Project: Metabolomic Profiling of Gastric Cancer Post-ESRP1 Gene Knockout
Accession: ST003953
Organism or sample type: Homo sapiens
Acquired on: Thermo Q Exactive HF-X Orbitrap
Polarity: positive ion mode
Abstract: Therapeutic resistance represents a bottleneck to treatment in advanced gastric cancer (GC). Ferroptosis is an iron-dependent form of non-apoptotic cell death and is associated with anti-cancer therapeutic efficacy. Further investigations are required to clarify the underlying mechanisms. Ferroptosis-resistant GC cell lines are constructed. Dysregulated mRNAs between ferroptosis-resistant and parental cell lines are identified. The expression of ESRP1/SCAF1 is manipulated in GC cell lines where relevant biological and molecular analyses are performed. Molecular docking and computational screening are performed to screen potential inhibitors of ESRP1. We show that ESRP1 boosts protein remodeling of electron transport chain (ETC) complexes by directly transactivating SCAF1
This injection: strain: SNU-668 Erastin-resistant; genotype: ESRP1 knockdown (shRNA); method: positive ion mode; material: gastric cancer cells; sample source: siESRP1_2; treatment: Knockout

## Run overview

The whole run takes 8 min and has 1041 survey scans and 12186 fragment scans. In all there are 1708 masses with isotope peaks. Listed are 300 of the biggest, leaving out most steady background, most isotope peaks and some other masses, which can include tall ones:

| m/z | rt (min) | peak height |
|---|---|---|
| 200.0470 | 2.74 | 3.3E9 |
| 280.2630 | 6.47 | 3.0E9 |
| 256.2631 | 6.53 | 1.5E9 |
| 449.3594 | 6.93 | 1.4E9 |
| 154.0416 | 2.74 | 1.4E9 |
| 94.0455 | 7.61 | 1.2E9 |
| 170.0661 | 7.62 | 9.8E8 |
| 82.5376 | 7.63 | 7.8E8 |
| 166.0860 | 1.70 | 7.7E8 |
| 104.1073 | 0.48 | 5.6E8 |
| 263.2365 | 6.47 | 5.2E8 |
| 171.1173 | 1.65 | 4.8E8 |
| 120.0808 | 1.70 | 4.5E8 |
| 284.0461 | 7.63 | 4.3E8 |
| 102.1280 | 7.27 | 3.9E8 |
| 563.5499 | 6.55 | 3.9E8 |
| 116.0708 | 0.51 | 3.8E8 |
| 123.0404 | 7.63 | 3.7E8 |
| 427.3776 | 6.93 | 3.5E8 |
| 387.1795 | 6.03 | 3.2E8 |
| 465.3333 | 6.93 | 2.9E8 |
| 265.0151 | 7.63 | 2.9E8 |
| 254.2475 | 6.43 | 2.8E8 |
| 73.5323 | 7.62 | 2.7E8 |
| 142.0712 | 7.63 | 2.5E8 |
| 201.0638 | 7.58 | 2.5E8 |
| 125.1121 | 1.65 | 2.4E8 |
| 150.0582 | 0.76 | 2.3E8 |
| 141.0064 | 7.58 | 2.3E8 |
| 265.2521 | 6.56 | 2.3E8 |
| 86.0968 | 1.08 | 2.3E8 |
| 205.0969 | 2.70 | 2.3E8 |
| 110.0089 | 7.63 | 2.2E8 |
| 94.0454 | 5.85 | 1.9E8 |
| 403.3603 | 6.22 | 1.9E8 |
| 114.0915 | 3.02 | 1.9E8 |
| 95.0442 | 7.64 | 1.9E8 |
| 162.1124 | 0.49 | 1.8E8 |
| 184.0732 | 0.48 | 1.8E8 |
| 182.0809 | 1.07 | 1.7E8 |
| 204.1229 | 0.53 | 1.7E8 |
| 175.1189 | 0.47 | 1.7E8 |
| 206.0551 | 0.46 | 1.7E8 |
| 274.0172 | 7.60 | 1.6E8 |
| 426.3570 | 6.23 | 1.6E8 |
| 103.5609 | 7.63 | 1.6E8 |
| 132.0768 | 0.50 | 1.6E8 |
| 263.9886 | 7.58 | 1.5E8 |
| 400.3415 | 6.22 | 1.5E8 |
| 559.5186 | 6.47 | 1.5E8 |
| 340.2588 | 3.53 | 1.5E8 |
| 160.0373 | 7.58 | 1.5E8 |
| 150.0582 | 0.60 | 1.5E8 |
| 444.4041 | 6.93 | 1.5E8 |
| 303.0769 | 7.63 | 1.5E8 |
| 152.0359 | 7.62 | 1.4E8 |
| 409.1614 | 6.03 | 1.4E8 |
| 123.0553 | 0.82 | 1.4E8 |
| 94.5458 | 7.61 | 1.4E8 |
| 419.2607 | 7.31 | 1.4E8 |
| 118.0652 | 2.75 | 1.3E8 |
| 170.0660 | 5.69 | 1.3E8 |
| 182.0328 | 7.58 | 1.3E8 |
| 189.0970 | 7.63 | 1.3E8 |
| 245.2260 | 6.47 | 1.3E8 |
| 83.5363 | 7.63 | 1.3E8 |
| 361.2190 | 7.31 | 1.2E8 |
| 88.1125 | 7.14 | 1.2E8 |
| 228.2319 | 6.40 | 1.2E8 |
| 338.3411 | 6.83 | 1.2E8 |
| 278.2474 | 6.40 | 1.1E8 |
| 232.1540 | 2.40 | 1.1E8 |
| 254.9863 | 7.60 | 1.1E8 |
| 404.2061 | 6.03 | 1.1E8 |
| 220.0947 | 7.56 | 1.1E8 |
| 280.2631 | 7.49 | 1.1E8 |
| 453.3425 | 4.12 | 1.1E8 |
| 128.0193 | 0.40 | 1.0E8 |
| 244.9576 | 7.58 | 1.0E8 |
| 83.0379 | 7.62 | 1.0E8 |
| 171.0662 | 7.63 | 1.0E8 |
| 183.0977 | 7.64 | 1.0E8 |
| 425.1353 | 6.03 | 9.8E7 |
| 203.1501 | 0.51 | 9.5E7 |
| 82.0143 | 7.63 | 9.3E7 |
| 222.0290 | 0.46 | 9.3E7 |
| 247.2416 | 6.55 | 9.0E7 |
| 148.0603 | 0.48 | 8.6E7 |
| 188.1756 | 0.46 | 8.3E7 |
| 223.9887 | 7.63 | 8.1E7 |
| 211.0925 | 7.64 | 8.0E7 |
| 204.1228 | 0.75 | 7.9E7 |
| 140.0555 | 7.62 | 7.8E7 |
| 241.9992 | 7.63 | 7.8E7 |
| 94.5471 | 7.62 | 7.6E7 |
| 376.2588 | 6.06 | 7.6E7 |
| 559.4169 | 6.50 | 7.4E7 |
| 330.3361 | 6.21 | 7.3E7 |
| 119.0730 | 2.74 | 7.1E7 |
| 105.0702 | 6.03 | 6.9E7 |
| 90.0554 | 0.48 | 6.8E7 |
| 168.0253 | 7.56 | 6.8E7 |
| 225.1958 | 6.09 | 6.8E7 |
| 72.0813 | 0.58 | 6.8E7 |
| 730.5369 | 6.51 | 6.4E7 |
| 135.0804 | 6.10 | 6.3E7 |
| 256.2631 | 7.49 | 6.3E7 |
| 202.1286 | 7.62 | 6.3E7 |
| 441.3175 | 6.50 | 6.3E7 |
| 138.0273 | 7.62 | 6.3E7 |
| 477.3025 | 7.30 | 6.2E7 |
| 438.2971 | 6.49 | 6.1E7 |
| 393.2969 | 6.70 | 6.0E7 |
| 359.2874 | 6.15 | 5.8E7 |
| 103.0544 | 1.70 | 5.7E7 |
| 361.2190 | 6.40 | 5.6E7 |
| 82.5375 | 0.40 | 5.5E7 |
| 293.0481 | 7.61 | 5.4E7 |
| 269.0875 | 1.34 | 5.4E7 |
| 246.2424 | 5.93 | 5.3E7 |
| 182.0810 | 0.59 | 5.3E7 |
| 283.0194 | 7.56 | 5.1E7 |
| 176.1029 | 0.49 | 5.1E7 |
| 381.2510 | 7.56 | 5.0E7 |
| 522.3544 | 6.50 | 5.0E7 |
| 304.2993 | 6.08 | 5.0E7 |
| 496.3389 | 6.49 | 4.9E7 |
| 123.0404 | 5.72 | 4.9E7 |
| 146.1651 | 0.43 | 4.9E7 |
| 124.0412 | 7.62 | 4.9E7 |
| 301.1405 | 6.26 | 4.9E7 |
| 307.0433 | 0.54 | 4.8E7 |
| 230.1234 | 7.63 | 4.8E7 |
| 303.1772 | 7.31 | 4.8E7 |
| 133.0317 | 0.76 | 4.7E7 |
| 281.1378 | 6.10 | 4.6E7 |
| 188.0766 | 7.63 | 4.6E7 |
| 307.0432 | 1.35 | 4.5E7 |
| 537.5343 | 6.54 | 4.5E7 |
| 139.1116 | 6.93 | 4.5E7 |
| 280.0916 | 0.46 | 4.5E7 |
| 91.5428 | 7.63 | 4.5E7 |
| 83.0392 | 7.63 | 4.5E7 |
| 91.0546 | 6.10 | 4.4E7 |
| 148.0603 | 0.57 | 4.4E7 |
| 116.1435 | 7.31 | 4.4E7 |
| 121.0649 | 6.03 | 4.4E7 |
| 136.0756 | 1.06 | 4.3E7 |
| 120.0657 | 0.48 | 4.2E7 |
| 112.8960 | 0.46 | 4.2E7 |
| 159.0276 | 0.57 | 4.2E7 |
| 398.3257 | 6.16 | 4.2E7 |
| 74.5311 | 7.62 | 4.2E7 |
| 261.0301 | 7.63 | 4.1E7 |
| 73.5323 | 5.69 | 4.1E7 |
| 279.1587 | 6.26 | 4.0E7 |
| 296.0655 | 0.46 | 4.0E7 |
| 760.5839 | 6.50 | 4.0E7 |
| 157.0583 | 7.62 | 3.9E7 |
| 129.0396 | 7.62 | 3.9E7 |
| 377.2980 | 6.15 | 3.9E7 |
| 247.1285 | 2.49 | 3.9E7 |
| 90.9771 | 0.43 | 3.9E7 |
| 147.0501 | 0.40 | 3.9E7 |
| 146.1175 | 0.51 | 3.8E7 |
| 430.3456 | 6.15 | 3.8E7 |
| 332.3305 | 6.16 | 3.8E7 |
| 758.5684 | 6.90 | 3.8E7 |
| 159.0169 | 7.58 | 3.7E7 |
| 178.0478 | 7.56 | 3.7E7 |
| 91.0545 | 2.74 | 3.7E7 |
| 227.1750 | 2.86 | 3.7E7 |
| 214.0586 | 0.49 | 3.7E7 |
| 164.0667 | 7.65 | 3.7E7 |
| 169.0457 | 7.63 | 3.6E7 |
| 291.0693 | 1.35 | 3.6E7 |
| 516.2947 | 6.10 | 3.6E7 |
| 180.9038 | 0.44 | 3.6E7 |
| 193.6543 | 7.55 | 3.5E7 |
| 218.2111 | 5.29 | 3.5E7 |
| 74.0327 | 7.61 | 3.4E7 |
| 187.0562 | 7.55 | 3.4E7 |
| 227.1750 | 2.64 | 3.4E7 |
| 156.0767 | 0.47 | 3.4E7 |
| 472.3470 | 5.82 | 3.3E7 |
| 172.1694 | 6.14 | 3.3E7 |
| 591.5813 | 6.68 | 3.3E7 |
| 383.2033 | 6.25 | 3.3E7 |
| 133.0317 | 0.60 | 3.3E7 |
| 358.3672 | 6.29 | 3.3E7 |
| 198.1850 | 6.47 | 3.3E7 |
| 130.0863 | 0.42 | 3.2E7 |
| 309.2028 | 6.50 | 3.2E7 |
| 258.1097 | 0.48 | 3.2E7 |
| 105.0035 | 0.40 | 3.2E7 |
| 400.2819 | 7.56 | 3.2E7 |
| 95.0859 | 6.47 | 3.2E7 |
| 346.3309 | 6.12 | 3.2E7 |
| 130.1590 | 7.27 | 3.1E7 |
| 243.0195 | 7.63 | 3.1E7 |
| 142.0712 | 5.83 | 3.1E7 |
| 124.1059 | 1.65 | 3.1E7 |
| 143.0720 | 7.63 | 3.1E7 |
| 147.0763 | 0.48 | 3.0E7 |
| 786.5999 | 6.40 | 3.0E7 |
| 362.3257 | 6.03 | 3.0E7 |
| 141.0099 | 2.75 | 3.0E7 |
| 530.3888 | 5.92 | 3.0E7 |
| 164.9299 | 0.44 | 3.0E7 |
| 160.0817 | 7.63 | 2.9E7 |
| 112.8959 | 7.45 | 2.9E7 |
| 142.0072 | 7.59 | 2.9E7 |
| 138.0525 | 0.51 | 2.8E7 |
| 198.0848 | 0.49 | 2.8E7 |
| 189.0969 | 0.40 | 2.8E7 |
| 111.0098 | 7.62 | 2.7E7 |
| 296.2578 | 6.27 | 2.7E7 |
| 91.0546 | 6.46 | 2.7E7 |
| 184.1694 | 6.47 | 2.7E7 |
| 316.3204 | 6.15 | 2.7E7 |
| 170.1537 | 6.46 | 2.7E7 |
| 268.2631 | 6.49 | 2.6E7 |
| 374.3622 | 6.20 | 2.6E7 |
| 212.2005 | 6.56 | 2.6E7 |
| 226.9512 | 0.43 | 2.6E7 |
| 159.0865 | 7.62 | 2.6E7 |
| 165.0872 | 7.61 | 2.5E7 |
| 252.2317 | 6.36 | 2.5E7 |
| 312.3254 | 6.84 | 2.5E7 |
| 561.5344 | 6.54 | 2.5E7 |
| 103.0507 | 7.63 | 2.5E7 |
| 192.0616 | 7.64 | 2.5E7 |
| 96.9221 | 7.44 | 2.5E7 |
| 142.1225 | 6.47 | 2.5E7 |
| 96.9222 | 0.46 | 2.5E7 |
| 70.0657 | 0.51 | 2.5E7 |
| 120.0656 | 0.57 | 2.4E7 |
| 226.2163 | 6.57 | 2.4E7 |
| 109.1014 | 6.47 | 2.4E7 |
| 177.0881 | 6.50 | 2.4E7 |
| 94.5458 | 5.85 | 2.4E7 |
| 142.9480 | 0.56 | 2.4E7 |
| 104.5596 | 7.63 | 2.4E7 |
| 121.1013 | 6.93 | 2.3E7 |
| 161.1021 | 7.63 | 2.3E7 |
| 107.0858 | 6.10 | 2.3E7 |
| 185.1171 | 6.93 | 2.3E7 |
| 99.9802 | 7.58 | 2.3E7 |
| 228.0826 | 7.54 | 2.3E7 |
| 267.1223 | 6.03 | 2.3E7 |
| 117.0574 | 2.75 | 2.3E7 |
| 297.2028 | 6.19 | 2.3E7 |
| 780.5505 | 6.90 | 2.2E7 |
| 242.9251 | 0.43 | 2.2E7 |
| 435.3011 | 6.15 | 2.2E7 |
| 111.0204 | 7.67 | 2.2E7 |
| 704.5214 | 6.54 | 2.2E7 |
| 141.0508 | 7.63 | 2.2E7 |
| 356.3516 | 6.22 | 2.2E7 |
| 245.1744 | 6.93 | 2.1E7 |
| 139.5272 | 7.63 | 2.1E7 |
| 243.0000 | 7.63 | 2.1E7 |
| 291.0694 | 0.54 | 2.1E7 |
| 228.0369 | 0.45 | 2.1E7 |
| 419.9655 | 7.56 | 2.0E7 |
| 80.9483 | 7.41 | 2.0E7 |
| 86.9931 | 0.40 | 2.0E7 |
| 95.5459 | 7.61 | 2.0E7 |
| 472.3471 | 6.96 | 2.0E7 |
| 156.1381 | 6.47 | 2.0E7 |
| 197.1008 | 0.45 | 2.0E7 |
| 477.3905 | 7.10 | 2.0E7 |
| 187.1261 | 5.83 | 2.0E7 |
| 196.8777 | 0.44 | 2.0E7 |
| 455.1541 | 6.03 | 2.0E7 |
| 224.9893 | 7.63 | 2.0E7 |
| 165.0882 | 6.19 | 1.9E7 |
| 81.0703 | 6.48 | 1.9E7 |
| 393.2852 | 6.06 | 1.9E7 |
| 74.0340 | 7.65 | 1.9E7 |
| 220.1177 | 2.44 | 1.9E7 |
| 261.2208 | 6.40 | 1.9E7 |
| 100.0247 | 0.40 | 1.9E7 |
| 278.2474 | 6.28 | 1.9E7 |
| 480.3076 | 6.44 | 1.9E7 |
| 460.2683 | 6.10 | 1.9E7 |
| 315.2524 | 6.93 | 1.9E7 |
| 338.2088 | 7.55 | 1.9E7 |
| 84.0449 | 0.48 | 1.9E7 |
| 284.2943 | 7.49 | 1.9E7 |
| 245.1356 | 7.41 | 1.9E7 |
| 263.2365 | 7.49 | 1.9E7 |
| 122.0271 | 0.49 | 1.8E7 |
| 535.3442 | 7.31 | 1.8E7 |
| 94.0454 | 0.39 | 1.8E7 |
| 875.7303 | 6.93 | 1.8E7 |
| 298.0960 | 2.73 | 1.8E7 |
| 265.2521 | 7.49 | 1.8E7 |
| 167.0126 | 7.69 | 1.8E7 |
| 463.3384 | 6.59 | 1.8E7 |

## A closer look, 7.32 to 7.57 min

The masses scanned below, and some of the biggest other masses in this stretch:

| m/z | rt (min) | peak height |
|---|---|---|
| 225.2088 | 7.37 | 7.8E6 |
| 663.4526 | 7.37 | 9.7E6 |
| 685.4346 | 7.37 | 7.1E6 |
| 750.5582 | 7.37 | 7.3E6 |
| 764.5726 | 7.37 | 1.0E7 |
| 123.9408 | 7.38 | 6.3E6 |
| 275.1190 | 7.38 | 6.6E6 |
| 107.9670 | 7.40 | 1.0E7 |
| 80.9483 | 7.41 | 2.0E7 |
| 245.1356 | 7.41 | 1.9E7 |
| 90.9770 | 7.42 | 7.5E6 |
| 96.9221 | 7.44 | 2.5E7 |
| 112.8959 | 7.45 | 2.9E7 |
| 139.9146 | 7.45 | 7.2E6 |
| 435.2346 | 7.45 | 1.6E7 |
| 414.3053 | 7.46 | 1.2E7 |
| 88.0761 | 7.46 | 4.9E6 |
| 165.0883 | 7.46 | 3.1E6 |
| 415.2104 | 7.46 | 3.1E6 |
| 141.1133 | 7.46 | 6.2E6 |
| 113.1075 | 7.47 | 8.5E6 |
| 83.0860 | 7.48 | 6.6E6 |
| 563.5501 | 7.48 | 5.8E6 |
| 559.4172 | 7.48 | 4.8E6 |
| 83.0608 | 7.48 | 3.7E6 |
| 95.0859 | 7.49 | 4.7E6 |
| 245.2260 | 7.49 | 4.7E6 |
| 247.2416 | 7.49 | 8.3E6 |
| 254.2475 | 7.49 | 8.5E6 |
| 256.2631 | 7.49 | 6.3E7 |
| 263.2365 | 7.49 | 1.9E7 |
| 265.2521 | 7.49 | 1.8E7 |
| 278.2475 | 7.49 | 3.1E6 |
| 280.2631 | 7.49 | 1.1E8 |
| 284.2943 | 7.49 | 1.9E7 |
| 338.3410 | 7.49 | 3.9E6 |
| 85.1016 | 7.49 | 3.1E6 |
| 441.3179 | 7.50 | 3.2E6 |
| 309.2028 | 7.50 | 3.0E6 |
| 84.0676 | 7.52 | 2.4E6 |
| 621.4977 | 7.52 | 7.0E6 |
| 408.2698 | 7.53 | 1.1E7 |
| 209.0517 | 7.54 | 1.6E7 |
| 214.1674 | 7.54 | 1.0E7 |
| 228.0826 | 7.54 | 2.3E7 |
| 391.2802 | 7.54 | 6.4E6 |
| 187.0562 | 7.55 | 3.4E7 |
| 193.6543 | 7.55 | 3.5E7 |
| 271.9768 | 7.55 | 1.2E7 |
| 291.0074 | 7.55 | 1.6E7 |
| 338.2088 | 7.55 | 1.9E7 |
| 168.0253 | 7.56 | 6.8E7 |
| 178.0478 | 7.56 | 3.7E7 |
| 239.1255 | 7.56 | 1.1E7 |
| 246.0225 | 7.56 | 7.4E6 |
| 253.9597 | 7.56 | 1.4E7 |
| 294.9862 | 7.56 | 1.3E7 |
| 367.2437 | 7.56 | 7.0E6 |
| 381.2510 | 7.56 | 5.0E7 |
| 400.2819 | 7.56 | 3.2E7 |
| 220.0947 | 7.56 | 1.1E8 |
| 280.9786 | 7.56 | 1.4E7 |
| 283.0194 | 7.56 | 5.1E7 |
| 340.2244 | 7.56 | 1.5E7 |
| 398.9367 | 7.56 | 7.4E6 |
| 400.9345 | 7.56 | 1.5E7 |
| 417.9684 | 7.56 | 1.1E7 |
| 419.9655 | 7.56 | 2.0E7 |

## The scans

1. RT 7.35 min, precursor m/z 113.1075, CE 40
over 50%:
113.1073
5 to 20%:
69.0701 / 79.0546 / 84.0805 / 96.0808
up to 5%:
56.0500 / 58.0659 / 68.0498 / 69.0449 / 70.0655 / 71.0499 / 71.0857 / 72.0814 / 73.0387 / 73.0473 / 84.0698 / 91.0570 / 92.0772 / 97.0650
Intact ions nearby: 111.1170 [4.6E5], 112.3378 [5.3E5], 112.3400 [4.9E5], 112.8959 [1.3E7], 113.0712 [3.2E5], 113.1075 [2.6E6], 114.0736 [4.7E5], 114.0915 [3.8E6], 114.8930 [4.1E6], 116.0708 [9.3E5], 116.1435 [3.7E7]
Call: Likely formula C6H12N2 ([M+H]+, ion C6H13N2+). Estimated probability 0.82. The spectrum may be mixed.
Assigned peaks: 113.1073 C6H13N2+ (precursor); 96.0808 C6H10N+ (NH3 lost); 84.0805 C5H10N+ (CH3N lost); 72.0814 C4H10N+ (C2H3N lost); 71.0857 C5H11+ (CH2N2 lost); 70.0655 C4H8N+ (C2H5N lost); 69.0701 C5H9+ (CH4N2 lost); 69.0449 C3H5N2+ (C3H8 lost); 68.0498 C4H6N+ (C2H7N lost); 58.0659 C3H8N+ (C3H5N lost); 56.0500 C3H6N+ (C3H7N lost)

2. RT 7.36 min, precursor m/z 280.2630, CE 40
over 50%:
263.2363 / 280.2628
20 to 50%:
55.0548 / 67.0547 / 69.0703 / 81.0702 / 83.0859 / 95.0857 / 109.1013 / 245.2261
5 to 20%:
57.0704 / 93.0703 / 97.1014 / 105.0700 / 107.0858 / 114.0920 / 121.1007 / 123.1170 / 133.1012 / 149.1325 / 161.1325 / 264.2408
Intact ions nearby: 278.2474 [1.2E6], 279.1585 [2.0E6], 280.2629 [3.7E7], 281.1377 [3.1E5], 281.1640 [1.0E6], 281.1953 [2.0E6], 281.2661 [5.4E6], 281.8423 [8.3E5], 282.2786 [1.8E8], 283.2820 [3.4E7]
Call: Tentatively the lipid FA 18:2 amide (C18H33NO, [M+H]+). Estimated probability 0.66.
Assigned peaks: 280.2628 C18H34NO+ (precursor); 263.2363 C18H31O+ (NH3 lost); 245.2261 C18H29+ (H2O + NH3 lost); 149.1325 C11H17+ (C7H17NO lost); 133.1012 C10H13+; 123.1170 C9H15+ (C9H19NO lost); 121.1007 C9H13+ (C9H21NO lost); 114.0920 C6H12NO+ (C12H22 lost); 109.1013 C8H13+ (C10H21NO lost); 107.0858 C8H11+ (C10H23NO lost); 105.0700 C8H9+; 97.1014 C7H13+ (C11H21NO lost); 95.0857 C7H11+ (C11H23NO lost); 93.0703 C7H9+ (C11H25NO lost); 83.0859 C6H11+ (C12H23NO lost); 81.0702 C6H9+ (C12H25NO lost); 69.0703 C5H9+; 67.0547 C5H7+; 57.0704 C4H9+; 55.0548 C4H7+

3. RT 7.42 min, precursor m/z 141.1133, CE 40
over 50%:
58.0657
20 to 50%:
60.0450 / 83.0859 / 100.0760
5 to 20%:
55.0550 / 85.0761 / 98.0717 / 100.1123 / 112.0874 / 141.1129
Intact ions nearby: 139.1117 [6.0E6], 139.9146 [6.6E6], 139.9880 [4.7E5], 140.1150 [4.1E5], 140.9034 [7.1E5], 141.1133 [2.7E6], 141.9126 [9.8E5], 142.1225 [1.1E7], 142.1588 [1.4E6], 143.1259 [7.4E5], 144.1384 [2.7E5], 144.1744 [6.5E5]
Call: Likely Methenamine, C1N2CN3CN1CN(C2)C3 (C6H12N4, [M+H]+). Estimated probability 0.86. Likely class: Diazinanes.
Assigned peaks: 141.1129 C6H13N4+ (precursor); 112.0874 C5H10N3+ (CH3N lost); 98.0717 C4H8N3+ (C2H5N lost); 85.0761 C4H9N2+ (C2H4N2 lost); 58.0657 C3H8N+ (C3H5N3 lost); 55.0550 C4H7+ (C2H6N4 lost)
Possible structures for C6H12N4 [M+H]+ (probability): Methenamine, C1N2CN3CN1CN(C2)C3, p=0.86; other, p=0.14

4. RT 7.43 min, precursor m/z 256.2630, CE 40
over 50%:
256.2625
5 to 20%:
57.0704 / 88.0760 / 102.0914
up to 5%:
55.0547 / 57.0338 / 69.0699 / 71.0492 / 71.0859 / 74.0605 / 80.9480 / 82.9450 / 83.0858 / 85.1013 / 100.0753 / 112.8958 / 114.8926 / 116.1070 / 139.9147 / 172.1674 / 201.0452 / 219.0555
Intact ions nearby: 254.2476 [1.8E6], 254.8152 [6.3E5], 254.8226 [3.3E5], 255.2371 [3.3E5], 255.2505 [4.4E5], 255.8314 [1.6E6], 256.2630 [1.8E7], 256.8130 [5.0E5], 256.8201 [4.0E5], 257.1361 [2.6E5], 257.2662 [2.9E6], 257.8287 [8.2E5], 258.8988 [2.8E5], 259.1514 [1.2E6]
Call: Likely Palmitamide, CCCCCCCCCCCCCCCC(N)=O or a close isomer (C16H33NO, [M+H]+). Estimated probability 0.86. Likely class: Fatty Acyls.
Assigned peaks: 256.2625 C16H34NO+ (precursor); 116.1070 C6H14NO+ (C10H20 lost); 102.0914 C5H12NO+ (C11H22 lost); 100.0753 C5H10NO+ (C11H24 lost); 88.0760 C4H10NO+ (C12H24 lost); 85.1013 C6H13+ (C10H21NO lost); 83.0858 C6H11+ (C10H23NO lost); 74.0605 C3H8NO+ (C13H26 lost); 71.0859 C5H11+ (C11H23NO lost); 71.0492 C4H7O+ (C12H27N lost); 69.0699 C5H9+ (C11H25NO lost); 57.0704 C4H9+ (C12H25NO lost); 57.0338 C3H5O+ (C13H29N lost); 55.0547 C4H7+

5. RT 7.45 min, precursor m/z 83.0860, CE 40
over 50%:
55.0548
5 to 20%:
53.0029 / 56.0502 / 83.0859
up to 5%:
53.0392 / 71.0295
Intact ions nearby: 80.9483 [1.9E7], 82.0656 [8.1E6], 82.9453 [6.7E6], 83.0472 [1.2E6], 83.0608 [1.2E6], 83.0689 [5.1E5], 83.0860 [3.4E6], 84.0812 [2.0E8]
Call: Precursor loses C2H4 to 55.0548. By mass alone: 55.0548 C4H7+. The spectrum may be mixed.

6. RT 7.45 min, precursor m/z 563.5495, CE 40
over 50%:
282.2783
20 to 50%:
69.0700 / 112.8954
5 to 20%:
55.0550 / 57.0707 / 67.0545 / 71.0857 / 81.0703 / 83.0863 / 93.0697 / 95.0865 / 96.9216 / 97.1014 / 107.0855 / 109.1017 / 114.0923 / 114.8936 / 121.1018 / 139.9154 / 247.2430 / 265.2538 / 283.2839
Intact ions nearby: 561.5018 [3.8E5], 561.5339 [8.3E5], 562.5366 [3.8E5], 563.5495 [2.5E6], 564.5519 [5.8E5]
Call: The ion is C36H71N2O2+.

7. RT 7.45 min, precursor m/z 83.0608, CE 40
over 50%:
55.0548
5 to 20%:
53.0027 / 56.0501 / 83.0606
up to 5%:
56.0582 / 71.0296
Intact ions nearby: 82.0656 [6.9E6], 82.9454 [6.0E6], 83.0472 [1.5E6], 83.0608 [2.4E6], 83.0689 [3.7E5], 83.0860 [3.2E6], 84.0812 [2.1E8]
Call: By mass alone: 56.0501 C3H6N+, 55.0548 C4H7+. The spectrum may be mixed.

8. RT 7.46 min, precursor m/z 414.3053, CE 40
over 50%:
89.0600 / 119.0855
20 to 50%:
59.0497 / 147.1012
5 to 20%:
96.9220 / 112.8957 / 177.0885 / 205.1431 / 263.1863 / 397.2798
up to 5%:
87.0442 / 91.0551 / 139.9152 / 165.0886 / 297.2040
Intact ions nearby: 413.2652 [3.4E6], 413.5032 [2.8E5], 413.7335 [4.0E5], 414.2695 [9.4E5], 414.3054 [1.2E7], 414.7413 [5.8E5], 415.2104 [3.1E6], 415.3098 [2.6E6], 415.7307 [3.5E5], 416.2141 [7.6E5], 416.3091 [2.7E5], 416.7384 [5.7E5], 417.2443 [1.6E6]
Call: Likely formula C19H40O8 ([M+NH4]+, ion C19H44NO8+). Estimated probability 0.77.
Assigned peaks: 397.2798 C19H41O8+ (NH3 lost); 205.1431 C10H21O4+; 147.1012 C7H15O3+; 119.0855 C9H11+; 91.0551 C7H7+; 89.0600 C4H9O2+; 87.0442 C4H7O2+; 59.0497 C3H7O+

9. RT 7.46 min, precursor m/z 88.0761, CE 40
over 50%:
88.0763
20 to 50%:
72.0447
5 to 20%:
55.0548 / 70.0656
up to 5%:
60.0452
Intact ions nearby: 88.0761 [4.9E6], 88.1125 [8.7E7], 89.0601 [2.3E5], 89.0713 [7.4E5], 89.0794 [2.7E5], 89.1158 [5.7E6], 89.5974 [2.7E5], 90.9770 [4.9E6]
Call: Likely formula C4H9NO ([M+H]+, ion C4H10NO+). Estimated probability 0.88. The spectrum may be mixed.
Assigned peaks: 88.0763 C4H10NO+ (precursor); 72.0447 C3H6NO+ (CH4 lost); 70.0656 C4H8N+ (H2O lost); 60.0452 C2H6NO+ (C2H4 lost)
Possible structures for C4H9NO [M+H]+ (probability): Butyramide, CCCC(N)=O, p=0.18; Dimethylacetamide, CC(=O)N(C)C, p=0.15; Isobutyramide, CC(C)C(N)=O, p=0.06; 3-aminobut-3-en-1-ol, C=C(N)CCO, p=0.06; other, p=0.55

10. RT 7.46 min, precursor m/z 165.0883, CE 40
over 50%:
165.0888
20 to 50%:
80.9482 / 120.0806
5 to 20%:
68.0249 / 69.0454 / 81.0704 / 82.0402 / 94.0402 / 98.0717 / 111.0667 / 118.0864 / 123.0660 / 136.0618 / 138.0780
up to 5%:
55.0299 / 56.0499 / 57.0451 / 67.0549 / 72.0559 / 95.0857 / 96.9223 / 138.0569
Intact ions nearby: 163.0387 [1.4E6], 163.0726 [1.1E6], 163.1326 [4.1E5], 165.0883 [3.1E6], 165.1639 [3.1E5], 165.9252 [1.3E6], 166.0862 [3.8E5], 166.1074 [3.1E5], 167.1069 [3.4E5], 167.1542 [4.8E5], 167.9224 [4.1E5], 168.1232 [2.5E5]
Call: Ion formula probably C6H9N6+. The call may need more than this one scan. Estimated probability 0.83.
Assigned peaks: 165.0888 C6H9N6+ (precursor); 138.0780 C5H8N5+ (HCN lost); 136.0618 C5H6N5+ (CH3N lost); 123.0660 C5H7N4+ (CH2N2 lost); 111.0667 C4H7N4+ (C2H2N2 lost); 98.0717 C4H8N3+ (C2HN3 lost); 94.0402 C4H4N3+ (C2H5N3 lost); 82.0402 C3H4N3+ (C3H5N3 lost); 69.0454 C3H5N2+ (C3H4N4 lost); 57.0451 C2H5N2+ (C4H4N4 lost); 56.0499 C3H6N+ (C3H3N5 lost); 55.0299 C2H3N2+ (C4H6N4 lost)

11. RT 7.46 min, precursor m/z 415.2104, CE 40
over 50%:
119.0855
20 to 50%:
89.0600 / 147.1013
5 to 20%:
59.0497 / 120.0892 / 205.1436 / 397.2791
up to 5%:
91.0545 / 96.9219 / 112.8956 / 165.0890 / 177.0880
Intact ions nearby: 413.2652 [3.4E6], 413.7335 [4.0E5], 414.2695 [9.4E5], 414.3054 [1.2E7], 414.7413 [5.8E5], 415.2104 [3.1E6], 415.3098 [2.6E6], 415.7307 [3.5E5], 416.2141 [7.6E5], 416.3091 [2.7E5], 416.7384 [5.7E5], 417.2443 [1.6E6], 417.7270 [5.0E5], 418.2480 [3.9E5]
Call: Ion formula probably C24H31O6+. Estimated probability 0.85. The spectrum may be mixed.
Assigned peaks: 205.1436 C10H21O4+; 147.1013 C7H15O3+; 119.0855 C9H11+; 91.0545 C7H7+; 59.0497 C3H7O+

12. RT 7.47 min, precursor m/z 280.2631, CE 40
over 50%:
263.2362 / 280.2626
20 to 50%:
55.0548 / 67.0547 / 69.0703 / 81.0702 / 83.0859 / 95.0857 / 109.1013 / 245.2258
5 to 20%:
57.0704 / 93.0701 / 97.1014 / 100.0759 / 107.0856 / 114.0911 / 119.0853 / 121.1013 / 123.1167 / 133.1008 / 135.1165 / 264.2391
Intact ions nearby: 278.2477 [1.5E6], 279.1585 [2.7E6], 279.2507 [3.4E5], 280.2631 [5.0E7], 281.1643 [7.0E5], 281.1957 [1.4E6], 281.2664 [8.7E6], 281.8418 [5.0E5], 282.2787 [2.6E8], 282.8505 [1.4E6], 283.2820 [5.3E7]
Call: The ion is C18H34NO+. Estimated probability 1.00. Likely class: Fatty Acyls. May be an in-source fragment.
Assigned peaks: 280.2626 C18H34NO+ (precursor); 245.2258 C18H29+ (H2O + NH3 lost); 135.1165 C10H15+ (C8H19NO lost); 133.1008 C10H13+; 123.1167 C9H15+ (C9H19NO lost); 121.1013 C9H13+ (C9H21NO lost); 119.0853 C9H11+; 114.0911 C6H12NO+ (C12H22 lost); 109.1013 C8H13+ (C10H21NO lost); 107.0856 C8H11+ (C10H23NO lost); 100.0759 C5H10NO+ (C13H24 lost); 97.1014 C7H13+ (C11H21NO lost); 95.0857 C7H11+ (C11H23NO lost); 93.0701 C7H9+ (C11H25NO lost); 83.0859 C6H11+ (C12H23NO lost); 81.0702 C6H9+ (C12H25NO lost); 69.0703 C5H9+; 67.0547 C5H7+; 57.0704 C4H9+; 55.0548 C4H7+

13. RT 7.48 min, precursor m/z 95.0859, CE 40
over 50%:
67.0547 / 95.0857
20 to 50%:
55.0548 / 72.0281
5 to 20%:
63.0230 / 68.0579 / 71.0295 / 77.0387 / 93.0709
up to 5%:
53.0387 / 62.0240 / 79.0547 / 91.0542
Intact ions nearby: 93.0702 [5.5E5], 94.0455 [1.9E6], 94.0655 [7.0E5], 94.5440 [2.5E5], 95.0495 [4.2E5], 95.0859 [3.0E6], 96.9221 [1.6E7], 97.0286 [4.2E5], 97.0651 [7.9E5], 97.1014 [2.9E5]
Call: Elutes with scan 2, whose fragments include this mass, so it may be a piece broken off in the ion source. From this scan alone: Ion formula probably C7H11+. Estimated probability 0.90.
Assigned peaks: 95.0857 C7H11+ (precursor); 67.0547 C5H7+ (C2H4 lost); 55.0548 C4H7+ (C3H4 lost); 53.0387 C4H5+ (C3H6 lost)

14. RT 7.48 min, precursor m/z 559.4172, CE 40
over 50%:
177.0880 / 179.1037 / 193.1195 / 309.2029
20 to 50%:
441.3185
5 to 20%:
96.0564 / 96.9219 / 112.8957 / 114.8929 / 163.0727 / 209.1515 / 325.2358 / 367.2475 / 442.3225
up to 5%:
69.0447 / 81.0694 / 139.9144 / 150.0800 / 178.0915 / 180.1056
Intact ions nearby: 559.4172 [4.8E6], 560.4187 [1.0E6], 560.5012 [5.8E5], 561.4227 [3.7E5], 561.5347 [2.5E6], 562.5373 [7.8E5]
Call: Unknown.

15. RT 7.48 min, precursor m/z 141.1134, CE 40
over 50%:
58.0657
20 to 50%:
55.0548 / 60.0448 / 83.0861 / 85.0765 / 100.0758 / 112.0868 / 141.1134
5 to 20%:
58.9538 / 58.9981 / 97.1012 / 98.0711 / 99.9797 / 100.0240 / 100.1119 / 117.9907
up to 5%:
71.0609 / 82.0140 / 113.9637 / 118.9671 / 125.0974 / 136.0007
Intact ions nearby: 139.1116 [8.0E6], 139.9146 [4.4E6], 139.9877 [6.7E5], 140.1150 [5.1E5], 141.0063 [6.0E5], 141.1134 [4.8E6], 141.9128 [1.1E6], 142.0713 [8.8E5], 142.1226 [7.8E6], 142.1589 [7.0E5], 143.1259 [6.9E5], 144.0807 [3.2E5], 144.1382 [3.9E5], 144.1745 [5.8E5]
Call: Likely Methenamine, C1N2CN3CN1CN(C2)C3 (C6H12N4, [M+H]+). Estimated probability 0.85. Likely class: Diazinanes.
Assigned peaks: 141.1134 C6H13N4+ (precursor); 112.0868 C5H10N3+ (CH3N lost); 98.0711 C4H8N3+ (C2H5N lost); 85.0765 C4H9N2+ (C2H4N2 lost); 58.0657 C3H8N+ (C3H5N3 lost); 55.0548 C4H7+ (C2H6N4 lost)
Possible structures for C6H12N4 [M+H]+ (probability): Methenamine, C1N2CN3CN1CN(C2)C3, p=0.85; other, p=0.15

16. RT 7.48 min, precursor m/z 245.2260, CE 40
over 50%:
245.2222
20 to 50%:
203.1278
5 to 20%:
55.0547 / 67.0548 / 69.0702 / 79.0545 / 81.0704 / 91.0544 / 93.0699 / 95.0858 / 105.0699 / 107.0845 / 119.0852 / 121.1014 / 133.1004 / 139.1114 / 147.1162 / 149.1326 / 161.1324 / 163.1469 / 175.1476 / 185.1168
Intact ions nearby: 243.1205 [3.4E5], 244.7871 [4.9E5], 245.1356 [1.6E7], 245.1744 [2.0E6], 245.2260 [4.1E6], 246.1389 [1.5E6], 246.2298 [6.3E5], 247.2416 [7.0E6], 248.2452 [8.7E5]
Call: Appears at about the same time as scan 2, which has this ion among its fragments, so it may be a piece formed before the scan. Going by this scan only: The ion is C18H29+. Estimated probability 0.99. The spectrum may be mixed.
Assigned peaks: 175.1476 C13H19+ (C5H10 lost); 161.1324 C12H17+ (C6H12 lost); 149.1326 C11H17+ (C7H12 lost); 147.1162 C11H15+ (C7H14 lost); 133.1004 C10H13+ (C8H16 lost); 121.1014 C9H13+ (C9H16 lost); 119.0852 C9H11+ (C9H18 lost); 105.0699 C8H9+ (C10H20 lost); 95.0858 C7H11+ (C11H18 lost); 93.0699 C7H9+ (C11H20 lost); 91.0544 C7H7+ (C11H22 lost); 81.0704 C6H9+ (C12H20 lost); 79.0545 C6H7+ (C12H22 lost); 69.0702 C5H9+ (C13H20 lost); 67.0548 C5H7+ (C13H22 lost); 55.0547 C4H7+ (C14H22 lost)

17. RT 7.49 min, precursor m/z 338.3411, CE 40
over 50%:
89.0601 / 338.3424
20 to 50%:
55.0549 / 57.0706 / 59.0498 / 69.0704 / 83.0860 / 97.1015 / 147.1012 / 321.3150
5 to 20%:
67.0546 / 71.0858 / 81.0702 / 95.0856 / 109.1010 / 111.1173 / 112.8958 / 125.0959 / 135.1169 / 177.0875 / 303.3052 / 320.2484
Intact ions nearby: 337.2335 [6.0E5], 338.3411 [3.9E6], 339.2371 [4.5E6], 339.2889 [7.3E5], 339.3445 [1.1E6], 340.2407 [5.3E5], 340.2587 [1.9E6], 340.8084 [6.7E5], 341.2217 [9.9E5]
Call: The ion is C22H44NO+. Estimated probability 0.94.
Assigned peaks: 338.3424 C22H44NO+ (precursor); 321.3150 C22H41O+ (NH3 lost); 303.3052 C22H39+ (H2O + NH3 lost); 135.1169 C10H15+; 125.0959 C8H13O+; 111.1173 C8H15+; 109.1010 C8H13+; 97.1015 C7H13+; 95.0856 C7H11+; 83.0860 C6H11+; 81.0702 C6H9+; 71.0858 C5H11+; 69.0704 C5H9+; 67.0546 C5H7+; 59.0498 C3H7O+; 57.0706 C4H9+; 55.0549 C4H7+

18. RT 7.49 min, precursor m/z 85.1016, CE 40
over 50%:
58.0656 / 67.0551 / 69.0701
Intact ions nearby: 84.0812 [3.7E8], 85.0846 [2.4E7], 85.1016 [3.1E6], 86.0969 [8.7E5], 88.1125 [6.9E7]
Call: Ion formula probably C6H13+. The spectrum may be mixed.

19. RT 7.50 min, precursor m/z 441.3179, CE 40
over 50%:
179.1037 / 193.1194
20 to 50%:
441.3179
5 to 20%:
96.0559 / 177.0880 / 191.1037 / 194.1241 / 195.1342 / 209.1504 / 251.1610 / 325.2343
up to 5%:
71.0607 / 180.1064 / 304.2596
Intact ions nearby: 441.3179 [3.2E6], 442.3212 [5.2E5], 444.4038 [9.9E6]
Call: Candidate ion formulas, none certain: C21H41N6O4+, score 0.13. By mass alone: 96.0559 C4H6N3+.

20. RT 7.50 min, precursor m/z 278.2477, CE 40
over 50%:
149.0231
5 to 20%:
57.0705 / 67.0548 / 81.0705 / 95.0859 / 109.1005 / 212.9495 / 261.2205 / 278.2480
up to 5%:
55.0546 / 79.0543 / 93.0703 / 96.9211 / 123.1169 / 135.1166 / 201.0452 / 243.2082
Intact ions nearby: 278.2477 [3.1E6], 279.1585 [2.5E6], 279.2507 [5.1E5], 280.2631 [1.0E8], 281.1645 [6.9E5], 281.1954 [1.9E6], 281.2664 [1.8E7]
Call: Ion formula probably C18H32NO+. Some main peaks are unassigned, so the spectrum may be mixed.

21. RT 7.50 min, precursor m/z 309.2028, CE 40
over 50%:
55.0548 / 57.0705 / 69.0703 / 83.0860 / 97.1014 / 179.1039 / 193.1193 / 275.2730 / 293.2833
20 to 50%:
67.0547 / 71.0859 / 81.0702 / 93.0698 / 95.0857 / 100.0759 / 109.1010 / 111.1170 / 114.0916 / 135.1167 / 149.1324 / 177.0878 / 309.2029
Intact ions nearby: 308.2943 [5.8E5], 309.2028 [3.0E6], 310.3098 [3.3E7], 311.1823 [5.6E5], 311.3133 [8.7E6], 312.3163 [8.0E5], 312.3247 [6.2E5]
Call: By mass alone: 114.0916 C6H12NO+, 111.1170 C8H15+, 109.1010 C8H13+, 100.0759 C5H10NO+, 97.1014 C7H13+, 95.0857 C7H11+, 93.0698 C7H9+, 83.0860 C6H11+, 81.0702 C6H9+, 71.0859 C5H11+, 69.0703 C5H9+, 67.0547 C5H7+, 57.0705 C4H9+, 55.0548 C4H7+.

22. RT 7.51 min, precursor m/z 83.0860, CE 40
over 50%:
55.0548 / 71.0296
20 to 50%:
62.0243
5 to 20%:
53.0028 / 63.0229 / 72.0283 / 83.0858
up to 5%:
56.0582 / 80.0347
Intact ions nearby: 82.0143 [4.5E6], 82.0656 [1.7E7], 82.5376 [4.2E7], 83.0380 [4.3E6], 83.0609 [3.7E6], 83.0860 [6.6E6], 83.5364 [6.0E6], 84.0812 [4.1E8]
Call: Precursor loses C2H4 to 55.0548. By mass alone: 55.0548 C4H7+. The spectrum may be mixed.

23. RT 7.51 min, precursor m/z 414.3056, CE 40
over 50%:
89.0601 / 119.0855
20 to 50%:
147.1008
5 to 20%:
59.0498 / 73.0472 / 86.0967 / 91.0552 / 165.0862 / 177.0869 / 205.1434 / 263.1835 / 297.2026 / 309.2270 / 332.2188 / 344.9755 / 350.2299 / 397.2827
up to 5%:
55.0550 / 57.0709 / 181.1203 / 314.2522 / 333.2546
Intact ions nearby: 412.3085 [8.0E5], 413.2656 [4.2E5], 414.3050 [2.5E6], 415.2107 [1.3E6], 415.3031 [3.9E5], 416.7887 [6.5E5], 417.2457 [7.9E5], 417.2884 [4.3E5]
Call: Likely formula C19H40O8 ([M+NH4]+, ion C19H44NO8+). Estimated probability 0.73.
Assigned peaks: 309.2270 C15H33O6+ (C4H11NO2 lost); 205.1434 C10H21O4+; 147.1008 C7H15O3+; 119.0855 C9H11+; 91.0552 C7H7+; 89.0601 C4H9O2+; 59.0498 C3H7O+; 57.0709 C4H9+; 55.0550 C4H7+

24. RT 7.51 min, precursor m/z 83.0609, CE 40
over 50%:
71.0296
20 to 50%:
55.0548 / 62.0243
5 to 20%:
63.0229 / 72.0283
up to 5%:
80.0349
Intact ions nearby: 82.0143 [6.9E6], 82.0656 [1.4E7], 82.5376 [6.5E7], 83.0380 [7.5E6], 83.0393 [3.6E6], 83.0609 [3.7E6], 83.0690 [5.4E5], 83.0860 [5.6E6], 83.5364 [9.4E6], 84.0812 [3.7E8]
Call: By mass alone: 55.0548 C4H7+. The spectrum may be mixed.

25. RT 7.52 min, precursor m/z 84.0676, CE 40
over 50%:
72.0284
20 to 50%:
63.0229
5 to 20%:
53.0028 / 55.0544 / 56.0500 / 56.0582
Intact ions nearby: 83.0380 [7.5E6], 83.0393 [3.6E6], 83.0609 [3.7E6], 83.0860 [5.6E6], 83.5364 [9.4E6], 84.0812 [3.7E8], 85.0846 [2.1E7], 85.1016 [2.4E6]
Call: By mass alone: 56.0500 C3H6N+, 55.0544 C4H7+. The spectrum may be mixed.

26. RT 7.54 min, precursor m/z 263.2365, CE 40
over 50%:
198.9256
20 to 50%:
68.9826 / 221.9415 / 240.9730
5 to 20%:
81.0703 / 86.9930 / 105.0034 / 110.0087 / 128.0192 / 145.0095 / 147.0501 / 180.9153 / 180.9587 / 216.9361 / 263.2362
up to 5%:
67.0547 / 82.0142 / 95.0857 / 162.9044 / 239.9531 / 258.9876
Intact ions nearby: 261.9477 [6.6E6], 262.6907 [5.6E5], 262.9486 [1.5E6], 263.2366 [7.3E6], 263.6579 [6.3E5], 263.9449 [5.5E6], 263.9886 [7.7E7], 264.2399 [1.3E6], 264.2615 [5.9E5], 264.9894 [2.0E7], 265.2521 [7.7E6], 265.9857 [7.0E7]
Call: Elutes with scan 2, and the two masses fit one molecule, C18H33NO, as [M+H]+ there and [M+H-NH3]+ here. That would make the ion C18H31O+.

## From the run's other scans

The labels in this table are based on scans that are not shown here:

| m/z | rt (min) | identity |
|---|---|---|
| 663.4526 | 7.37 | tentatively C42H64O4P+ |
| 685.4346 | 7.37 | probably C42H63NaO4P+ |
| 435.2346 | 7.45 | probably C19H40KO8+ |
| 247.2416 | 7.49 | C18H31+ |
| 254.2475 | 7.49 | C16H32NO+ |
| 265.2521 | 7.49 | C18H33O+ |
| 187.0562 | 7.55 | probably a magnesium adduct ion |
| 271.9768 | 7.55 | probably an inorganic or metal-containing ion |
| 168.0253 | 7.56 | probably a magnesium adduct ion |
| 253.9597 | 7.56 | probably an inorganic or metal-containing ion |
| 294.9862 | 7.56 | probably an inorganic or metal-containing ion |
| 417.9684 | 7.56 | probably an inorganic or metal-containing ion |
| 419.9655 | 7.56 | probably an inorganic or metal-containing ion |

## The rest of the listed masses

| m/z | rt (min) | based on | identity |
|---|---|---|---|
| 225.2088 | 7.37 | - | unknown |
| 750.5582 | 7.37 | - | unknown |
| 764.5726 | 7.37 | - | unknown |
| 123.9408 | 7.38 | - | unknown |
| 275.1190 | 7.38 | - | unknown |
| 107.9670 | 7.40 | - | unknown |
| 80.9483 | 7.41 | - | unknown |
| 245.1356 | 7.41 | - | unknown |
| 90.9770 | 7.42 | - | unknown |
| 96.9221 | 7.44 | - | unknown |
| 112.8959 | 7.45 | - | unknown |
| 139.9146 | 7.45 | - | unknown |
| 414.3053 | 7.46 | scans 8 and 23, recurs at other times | probably C19H40O8 [M+NH4]+ (perhaps background, or a peak's tail) |
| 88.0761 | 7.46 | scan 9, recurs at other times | probably C4H9NO [M+H]+ (the spectrum may be mixed) (perhaps background, or a peak's tail) |
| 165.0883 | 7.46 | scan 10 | tentatively C6H9N6+ |
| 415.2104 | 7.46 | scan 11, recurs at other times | tentatively C24H31O6+ (the spectrum may be mixed) (perhaps background, or a peak's tail) |
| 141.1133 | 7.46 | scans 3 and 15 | likely Methenamine, C6H12N4 [M+H]+, usually a lab contaminant |
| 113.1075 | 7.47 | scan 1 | probably C6H12N2 [M+H]+ (the spectrum may be mixed) |
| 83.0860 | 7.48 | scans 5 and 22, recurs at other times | unknown (perhaps background, or a peak's tail) |
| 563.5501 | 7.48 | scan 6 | probably C36H71N2O2+ |
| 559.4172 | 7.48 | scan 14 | unknown |
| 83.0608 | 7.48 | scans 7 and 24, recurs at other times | unknown (perhaps background, or a peak's tail) |
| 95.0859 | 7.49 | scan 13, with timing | C7H11+, probably an in-source fragment of the molecule that gives 280.2631 (tentatively FA 18:2 amide) |
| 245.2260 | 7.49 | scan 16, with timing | C18H29+, probably an in-source fragment of the molecule that gives 280.2631 (tentatively FA 18:2 amide) |
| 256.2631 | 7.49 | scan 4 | likely Palmitamide or an isomer, C16H33NO [M+H]+, usually a lab contaminant |
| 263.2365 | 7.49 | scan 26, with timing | probably [M+H-NH3]+ of the molecule that gives 280.2631 (tentatively FA 18:2 amide) |
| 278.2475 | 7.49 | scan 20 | tentatively C18H32NO+ (the spectrum may be mixed) |
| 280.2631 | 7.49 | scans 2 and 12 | tentatively FA 18:2 amide, C18H33NO [M+H]+ |
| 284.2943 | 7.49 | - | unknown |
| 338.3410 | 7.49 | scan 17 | C22H44NO+ |
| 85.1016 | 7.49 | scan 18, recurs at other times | tentatively C6H13+ (the spectrum may be mixed) (perhaps background, or a peak's tail) |
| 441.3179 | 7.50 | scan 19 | unknown |
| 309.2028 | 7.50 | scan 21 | unknown |
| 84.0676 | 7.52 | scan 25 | unknown |
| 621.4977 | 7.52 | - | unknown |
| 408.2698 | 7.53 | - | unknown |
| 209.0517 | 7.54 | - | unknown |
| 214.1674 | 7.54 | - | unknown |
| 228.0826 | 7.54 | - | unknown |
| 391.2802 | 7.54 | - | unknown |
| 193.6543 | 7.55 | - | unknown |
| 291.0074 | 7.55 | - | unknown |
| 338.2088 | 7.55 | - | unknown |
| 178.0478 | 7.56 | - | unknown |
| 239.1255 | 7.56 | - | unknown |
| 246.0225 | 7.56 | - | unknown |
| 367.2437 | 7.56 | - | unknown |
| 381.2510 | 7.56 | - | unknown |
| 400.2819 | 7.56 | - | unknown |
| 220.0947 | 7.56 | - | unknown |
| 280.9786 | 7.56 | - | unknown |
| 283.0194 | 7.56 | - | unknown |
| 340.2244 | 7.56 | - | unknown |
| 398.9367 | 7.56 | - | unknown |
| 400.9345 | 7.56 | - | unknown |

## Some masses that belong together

- At 7.49 min, 4 masses probably come from one molecule, tentatively FA 18:2 amide (C18H33NO): 280.2631 [M+H]+, 263.2365 [M+H-NH3]+, 95.0859 fragment and 245.2260 fragment.